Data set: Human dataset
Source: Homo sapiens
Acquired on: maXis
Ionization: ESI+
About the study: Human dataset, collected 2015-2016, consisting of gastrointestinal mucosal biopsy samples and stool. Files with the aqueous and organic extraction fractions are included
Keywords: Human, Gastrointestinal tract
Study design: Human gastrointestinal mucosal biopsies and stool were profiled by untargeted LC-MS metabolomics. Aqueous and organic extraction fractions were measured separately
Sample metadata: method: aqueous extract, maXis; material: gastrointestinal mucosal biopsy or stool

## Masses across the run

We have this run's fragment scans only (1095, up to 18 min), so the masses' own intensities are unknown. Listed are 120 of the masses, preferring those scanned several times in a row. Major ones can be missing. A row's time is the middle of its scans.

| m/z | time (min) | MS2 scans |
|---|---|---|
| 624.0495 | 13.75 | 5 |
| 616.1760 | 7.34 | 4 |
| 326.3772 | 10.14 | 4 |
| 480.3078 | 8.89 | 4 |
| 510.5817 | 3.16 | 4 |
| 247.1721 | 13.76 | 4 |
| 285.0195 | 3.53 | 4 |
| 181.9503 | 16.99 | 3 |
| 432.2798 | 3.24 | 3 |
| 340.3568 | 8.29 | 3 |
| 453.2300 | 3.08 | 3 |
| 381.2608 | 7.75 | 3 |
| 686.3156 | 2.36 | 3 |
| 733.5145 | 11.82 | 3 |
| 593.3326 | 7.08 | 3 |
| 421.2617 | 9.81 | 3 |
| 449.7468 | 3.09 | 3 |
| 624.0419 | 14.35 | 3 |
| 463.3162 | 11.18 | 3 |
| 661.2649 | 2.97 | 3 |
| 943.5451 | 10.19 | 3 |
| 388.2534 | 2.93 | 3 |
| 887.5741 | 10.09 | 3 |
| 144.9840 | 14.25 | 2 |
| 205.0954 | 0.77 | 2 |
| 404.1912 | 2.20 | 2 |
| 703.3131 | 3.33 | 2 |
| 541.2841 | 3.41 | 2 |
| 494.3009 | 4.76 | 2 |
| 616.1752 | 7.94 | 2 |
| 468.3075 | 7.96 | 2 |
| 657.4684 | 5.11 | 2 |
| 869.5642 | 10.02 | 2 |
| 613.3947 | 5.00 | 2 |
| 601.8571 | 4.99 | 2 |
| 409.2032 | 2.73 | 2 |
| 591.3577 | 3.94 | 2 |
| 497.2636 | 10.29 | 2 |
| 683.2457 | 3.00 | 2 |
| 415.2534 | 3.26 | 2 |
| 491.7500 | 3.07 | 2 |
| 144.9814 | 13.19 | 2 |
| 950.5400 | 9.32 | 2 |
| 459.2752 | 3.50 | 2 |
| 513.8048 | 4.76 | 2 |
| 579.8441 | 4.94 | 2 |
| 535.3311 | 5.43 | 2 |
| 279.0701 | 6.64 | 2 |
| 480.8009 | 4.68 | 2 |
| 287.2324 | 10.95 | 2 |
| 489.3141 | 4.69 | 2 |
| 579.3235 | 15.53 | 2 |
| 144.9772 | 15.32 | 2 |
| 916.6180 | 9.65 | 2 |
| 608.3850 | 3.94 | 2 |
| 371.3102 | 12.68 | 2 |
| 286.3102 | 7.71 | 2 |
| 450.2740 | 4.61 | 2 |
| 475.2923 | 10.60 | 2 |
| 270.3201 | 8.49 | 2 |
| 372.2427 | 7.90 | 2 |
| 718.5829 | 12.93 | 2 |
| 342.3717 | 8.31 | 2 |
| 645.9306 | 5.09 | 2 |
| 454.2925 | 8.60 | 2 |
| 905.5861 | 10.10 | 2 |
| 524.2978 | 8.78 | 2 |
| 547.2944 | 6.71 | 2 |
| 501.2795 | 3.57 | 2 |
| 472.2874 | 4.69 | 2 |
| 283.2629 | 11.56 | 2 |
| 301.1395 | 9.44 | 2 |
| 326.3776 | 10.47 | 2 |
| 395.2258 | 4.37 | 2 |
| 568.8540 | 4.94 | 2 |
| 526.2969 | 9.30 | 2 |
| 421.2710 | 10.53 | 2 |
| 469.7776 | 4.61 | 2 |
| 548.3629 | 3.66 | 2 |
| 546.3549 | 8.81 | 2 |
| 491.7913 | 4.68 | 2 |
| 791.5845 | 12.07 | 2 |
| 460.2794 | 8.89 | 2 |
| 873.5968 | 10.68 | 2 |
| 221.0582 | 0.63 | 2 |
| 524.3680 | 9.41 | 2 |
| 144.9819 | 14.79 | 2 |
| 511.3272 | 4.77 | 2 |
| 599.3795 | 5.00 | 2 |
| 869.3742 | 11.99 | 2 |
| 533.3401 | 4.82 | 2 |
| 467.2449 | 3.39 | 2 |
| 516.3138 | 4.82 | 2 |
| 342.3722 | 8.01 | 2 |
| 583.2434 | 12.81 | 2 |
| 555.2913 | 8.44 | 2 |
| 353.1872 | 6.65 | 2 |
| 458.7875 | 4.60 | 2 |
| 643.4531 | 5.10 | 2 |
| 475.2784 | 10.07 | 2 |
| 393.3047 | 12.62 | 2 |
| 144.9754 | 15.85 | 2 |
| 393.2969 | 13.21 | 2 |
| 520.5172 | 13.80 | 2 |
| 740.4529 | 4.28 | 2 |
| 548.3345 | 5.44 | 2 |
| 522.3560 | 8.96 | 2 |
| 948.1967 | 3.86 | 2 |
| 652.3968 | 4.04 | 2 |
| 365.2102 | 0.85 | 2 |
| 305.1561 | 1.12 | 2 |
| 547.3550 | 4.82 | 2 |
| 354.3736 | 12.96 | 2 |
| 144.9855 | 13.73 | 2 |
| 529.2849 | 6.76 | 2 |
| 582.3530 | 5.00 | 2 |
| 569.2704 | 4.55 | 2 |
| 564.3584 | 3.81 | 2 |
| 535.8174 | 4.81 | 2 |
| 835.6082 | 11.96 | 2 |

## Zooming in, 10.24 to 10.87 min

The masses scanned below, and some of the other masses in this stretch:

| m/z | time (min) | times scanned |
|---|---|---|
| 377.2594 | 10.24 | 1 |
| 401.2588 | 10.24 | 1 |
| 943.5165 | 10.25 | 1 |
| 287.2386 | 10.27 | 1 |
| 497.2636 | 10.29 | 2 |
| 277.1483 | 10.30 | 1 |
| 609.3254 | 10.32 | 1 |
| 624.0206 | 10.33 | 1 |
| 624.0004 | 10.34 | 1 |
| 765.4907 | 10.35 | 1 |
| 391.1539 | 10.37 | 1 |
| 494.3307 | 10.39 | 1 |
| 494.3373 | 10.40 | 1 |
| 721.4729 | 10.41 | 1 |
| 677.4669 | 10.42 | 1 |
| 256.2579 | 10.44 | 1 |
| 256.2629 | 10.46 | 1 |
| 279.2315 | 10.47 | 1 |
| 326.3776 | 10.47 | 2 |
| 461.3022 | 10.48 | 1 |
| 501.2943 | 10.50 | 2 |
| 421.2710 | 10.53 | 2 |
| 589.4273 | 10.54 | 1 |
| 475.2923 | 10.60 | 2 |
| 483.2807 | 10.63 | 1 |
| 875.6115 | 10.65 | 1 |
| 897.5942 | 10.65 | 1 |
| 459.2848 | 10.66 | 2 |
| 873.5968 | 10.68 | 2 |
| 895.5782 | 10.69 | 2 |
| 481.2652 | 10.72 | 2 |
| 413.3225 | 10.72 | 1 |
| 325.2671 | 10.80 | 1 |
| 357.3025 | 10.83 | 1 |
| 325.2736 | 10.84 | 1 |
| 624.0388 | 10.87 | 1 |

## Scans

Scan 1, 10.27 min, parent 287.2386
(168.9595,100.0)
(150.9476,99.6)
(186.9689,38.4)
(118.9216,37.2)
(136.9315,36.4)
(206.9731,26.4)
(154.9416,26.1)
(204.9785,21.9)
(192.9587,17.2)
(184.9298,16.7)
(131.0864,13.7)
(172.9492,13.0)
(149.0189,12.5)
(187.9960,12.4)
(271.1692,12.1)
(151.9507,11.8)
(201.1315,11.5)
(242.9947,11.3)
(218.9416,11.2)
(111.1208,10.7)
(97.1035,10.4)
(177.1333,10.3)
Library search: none. No formula scored well. Low-mass fragments fit 131.0864 C10H11+.

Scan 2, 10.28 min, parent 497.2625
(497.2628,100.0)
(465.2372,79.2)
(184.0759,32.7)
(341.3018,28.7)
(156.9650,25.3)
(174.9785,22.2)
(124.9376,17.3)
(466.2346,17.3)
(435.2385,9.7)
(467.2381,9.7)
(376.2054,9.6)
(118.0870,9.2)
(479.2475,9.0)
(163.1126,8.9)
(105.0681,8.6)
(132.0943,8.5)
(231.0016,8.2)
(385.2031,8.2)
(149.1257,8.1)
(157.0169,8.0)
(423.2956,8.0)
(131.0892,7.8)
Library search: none. No formula scored well. Mass differences fit CH4O to 465.2372. Low-mass fragments fit 118.0870 C5H12NO2+.

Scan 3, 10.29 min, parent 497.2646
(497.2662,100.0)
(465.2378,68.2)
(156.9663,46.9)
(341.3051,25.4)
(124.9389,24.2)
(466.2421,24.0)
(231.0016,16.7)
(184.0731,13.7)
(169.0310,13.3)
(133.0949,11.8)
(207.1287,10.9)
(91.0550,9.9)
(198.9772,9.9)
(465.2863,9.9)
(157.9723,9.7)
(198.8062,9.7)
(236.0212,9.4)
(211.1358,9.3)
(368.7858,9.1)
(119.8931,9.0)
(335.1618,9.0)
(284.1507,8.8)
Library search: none. No formula scored well. Mass differences fit CH4O to 465.2378. Low-mass fragments fit 91.0550 C7H7+.

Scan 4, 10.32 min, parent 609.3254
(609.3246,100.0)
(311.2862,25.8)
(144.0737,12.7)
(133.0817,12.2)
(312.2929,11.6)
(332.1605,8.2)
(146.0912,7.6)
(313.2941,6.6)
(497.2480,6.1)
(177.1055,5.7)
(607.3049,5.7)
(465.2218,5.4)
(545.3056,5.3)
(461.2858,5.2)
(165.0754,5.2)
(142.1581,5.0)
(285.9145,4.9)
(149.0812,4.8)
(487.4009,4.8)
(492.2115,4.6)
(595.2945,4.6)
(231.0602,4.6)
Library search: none. No formula scored well. Mass differences fit CH2O2 + H2O to 545.3056. Low-mass fragments fit 146.0912 C5H12N3O2+, 142.1581 C9H20N+.

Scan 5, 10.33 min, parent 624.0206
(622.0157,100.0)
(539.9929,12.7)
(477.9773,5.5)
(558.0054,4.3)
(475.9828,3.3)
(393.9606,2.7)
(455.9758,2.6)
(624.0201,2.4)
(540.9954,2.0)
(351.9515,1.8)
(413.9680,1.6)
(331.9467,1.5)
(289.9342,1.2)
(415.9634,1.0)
Reads as inorganic or metal-containing ion.

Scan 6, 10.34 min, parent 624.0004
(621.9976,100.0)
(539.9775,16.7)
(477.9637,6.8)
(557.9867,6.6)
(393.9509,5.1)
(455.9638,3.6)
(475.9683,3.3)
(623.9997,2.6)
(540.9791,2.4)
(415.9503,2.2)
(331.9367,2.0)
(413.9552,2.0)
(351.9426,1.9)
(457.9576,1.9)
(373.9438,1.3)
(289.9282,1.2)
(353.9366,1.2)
Reads as inorganic or metal-containing ion.

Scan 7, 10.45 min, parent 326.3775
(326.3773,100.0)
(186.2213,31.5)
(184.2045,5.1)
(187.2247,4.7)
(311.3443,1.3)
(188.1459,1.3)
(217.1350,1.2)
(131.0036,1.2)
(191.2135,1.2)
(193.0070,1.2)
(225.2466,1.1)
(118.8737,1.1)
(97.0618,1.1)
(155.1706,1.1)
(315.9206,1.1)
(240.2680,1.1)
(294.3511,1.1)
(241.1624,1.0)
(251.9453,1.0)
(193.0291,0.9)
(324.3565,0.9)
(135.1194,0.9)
[M]+ of C22H48N; a weak lead is Didecyl-dimethylammonium, CCCCCCCCCC[N+](C)(C)CCCCCCCCCC or something close to it. Likely class: Organonitrogen compounds.
Peak formulas, by exact mass: 326.3773 C22H48N+ (precursor) | 186.2213 C12H28N+ | 184.2045 C12H26N+

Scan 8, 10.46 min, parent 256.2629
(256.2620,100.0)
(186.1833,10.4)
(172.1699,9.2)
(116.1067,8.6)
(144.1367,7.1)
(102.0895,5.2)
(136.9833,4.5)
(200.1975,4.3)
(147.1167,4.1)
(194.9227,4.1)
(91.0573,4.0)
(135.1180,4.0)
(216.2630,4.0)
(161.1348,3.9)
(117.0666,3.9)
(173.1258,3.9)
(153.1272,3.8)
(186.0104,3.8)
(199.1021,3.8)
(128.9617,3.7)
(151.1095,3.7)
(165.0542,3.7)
Likely formula C16H33NO ([M+H]+, ion C16H34NO+).

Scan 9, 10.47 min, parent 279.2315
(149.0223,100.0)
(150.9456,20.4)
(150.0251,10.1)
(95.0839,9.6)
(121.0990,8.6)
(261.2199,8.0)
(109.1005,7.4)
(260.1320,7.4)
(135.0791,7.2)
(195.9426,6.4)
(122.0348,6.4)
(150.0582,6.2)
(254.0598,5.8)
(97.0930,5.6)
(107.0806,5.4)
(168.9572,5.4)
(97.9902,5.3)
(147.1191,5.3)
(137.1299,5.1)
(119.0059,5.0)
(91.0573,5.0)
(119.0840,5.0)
Tentative composition C18H31O2+. Some main peaks are unassigned, so the spectrum may be mixed.

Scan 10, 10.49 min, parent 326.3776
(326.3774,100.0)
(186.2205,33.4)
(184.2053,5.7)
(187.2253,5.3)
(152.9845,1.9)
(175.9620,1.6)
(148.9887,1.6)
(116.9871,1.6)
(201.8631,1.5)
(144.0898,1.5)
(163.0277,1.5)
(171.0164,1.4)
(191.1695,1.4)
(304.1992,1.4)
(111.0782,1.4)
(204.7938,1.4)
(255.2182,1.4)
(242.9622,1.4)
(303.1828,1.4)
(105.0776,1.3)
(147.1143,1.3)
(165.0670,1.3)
[M]+ of C22H48N; a weak lead is Didecyl-dimethylammonium, CCCCCCCCCC[N+](C)(C)CCCCCCCCCC or something close to it.
Peak formulas, by exact mass: 326.3774 C22H48N+ (precursor) | 186.2205 C12H28N+ | 184.2053 C12H26N+

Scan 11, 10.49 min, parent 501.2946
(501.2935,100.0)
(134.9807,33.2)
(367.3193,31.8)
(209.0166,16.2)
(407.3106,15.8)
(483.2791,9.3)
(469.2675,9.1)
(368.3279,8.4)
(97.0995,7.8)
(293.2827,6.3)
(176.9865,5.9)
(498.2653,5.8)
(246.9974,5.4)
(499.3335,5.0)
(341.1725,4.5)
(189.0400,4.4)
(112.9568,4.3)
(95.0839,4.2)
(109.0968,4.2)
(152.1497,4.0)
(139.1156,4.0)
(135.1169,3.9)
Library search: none. Tentative formulas, best first: C24H47NaO7P+, score 0.14. Mass differences fit CH4O to 469.2675. Low-mass fragments fit 135.1169 C10H15+.

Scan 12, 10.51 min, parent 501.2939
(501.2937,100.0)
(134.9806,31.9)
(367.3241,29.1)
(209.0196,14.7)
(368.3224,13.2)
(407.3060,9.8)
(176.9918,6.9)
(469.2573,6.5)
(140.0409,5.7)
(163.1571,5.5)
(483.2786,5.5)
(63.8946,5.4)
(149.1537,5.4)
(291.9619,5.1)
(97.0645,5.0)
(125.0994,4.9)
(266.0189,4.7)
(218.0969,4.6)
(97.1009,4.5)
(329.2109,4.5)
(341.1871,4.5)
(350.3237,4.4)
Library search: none. No formula scored well. Low-mass fragments fit 97.1009 C7H13+.

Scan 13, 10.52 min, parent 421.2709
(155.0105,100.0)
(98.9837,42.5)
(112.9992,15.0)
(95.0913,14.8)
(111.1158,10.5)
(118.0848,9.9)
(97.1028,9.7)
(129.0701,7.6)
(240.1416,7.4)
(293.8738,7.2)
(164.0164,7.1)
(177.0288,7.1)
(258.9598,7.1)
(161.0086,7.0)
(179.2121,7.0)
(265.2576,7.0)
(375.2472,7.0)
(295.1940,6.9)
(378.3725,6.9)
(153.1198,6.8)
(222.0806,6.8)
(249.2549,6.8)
Tentative composition C21H42O6P+.
Chance of each structure for C21H41O6P [M+H]+: CPA(18:0/0:0), CCCCCCCCCCCCCCCCCC(=O)OCC1COP(=O)(O)O1: 20% | CCCCCCCC=CCCCCCCCCC1OCC(COP(=O)(O)O)O1: 9% | CCCCCCCCC=CCCCCCCCC1OCC(COP(=O)(O)O)O1: 3% | not listed: 68%
Peak formulas, by exact mass: 249.2549 C18H33+ | 155.0105 C3H8O5P+ | 129.0701 C10H9+ | 112.9992 CH6O4P+ | 111.1158 C8H15+ | 98.9837 H4O4P+

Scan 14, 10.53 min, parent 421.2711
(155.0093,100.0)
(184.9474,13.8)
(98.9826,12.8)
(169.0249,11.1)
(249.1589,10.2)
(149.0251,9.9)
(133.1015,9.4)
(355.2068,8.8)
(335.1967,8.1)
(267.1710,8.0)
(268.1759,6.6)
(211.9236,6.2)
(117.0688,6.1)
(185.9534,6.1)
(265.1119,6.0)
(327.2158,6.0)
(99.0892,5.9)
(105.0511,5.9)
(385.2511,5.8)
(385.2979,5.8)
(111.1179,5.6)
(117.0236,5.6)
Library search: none. No formula scored well. Low-mass fragments fit 133.1015 C10H13+, 111.1179 C8H15+.

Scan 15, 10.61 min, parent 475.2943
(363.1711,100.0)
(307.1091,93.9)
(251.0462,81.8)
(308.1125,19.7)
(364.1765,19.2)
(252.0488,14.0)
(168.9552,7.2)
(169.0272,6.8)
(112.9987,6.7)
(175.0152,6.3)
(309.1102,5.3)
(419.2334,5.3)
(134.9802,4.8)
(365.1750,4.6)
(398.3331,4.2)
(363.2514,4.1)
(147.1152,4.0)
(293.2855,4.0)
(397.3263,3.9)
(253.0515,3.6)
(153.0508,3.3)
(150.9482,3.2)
[M+H]+ of C28H43O4P; best candidate, uncertain: bis(2,4-ditert-butylphenyl) hydrogen phosphate, CC(C)(C)c1ccc(OP(=O)(O)Oc2ccc(C(C)(C)C)cc2C(C)(C)C)c(C(C)(C)C)c1. Likely class: Organic phosphoric acids and derivatives.
Chance of each structure for C28H43O4P [M+H]+: bis(2,4-ditert-butylphenyl) hydrogen phosphate, CC(C)(C)c1ccc(OP(=O)(O)Oc2ccc(C(C)(C)C)cc2C(C)(C)C)c(C(C)(C)C)c1: 54% | not listed: 46%
Peak formulas, by exact mass: 419.2334 C24H36O4P+ (C4H8 lost) | 363.1711 C20H28O4P+ | 307.1091 C16H20O4P+ | 293.2855 C20H37O+ | 251.0462 C12H12O4P+ | 175.0152 C6H8O4P+ | 147.1152 C11H15+ | 112.9987 CH6O4P+

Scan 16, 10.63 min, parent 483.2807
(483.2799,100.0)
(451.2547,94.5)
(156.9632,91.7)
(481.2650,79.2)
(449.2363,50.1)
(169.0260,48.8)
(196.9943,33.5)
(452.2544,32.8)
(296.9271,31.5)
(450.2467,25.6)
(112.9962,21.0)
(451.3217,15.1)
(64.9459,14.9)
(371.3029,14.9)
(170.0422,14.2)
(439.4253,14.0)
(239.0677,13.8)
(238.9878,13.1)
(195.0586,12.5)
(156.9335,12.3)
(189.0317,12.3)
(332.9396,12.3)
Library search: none. No formula scored well. Mass differences fit CH4O to 451.2547.

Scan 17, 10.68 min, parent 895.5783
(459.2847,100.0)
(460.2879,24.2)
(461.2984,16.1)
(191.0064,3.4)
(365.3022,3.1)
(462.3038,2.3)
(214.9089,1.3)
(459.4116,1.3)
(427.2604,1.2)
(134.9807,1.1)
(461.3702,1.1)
Tentative composition C48H89KO10P+. This ion alone may not settle the call.

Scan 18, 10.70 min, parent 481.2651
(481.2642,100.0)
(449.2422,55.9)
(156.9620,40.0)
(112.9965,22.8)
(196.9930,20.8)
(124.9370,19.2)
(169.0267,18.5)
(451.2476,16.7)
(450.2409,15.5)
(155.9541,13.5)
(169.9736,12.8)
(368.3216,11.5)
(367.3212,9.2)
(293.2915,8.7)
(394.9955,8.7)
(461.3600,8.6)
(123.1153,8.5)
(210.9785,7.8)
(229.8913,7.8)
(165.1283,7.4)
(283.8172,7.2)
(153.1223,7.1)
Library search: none. No formula scored well. Low-mass fragments fit 165.1283 C11H17O+.

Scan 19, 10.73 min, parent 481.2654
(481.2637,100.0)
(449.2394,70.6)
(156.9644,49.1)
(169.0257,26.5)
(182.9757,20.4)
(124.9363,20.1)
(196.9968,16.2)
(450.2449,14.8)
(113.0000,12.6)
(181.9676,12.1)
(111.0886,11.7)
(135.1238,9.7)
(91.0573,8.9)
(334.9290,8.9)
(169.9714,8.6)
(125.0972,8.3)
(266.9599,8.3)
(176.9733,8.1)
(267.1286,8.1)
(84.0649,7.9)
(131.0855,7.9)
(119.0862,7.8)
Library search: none. No formula scored well. Mass differences fit CH4O to 449.2394. Low-mass fragments fit 131.0855 C10H11+, 119.0862 C9H11+.

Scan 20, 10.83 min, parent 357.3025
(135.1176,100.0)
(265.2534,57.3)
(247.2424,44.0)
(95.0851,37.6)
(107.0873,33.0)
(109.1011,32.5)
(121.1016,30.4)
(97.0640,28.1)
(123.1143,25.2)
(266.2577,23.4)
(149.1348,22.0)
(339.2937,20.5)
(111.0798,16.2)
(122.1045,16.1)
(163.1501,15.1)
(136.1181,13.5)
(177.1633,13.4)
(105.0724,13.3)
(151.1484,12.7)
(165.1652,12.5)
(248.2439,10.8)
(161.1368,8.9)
Tentative: MG 18:1 (C21H40O4, [M+H]+).
Peak formulas, by exact mass: 265.2534 C18H33O+ (C3H8O3 lost) | 247.2424 C18H31+ | 177.1633 C13H21+ | 151.1484 C11H19+ | 135.1176 C10H15+ | 121.1016 C9H13+ | 111.0798 C7H11O+ | 109.1011 C8H13+ | 97.0640 C6H9O+ | 95.0851 C7H11+

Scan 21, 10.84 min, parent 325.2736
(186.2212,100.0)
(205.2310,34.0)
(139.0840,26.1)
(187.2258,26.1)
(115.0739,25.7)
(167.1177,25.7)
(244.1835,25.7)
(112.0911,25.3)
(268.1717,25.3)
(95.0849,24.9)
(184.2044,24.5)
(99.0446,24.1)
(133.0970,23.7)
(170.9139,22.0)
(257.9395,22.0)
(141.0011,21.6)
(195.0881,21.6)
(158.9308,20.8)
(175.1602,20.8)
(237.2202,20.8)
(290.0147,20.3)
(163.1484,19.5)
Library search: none. No formula scored well. Low-mass fragments fit 163.1484 C12H19+, 99.0446 C5H7O2+, 95.0849 C7H11+.

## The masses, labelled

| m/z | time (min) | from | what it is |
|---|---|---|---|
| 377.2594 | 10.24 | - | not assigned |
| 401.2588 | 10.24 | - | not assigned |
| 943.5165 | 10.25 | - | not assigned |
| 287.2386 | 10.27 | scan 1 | not assigned |
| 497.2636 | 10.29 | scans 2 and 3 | not assigned |
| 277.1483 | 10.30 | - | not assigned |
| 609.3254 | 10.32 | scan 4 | not assigned |
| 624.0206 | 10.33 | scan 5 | probably an inorganic or metal-containing ion |
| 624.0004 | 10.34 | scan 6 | probably an inorganic or metal-containing ion |
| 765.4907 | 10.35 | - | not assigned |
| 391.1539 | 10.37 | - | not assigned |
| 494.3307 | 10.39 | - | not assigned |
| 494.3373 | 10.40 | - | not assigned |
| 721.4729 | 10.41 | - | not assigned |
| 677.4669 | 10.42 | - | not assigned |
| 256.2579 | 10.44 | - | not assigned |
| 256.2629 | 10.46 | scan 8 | probably C16H33NO [M+H]+ |
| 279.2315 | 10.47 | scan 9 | tentatively C18H31O2+ (the spectrum may be mixed) |
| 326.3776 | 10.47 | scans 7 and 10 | tentatively Didecyl-dimethylammonium or an isomer, C22H48N [M]+, usually a lab contaminant |
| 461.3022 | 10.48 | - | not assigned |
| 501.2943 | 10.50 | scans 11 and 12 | not assigned |
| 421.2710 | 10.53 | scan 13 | tentatively C21H42O6P+ |
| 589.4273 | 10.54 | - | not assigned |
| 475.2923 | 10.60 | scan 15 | tentatively bis(2,4-ditert-butylphenyl) hydrogen phosphate, C28H43O4P [M+H]+, usually a lab contaminant |
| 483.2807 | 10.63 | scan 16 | not assigned |
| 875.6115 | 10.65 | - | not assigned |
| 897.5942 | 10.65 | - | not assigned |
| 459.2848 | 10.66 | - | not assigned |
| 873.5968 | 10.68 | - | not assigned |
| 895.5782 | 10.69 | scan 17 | tentatively C48H89KO10P+ |
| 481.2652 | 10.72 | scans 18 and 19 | not assigned |
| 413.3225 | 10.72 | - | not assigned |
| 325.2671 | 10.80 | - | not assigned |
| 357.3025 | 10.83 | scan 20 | tentatively MG 18:1 or an isomer, C21H40O4 [M+H]+ |
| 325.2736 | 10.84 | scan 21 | not assigned |
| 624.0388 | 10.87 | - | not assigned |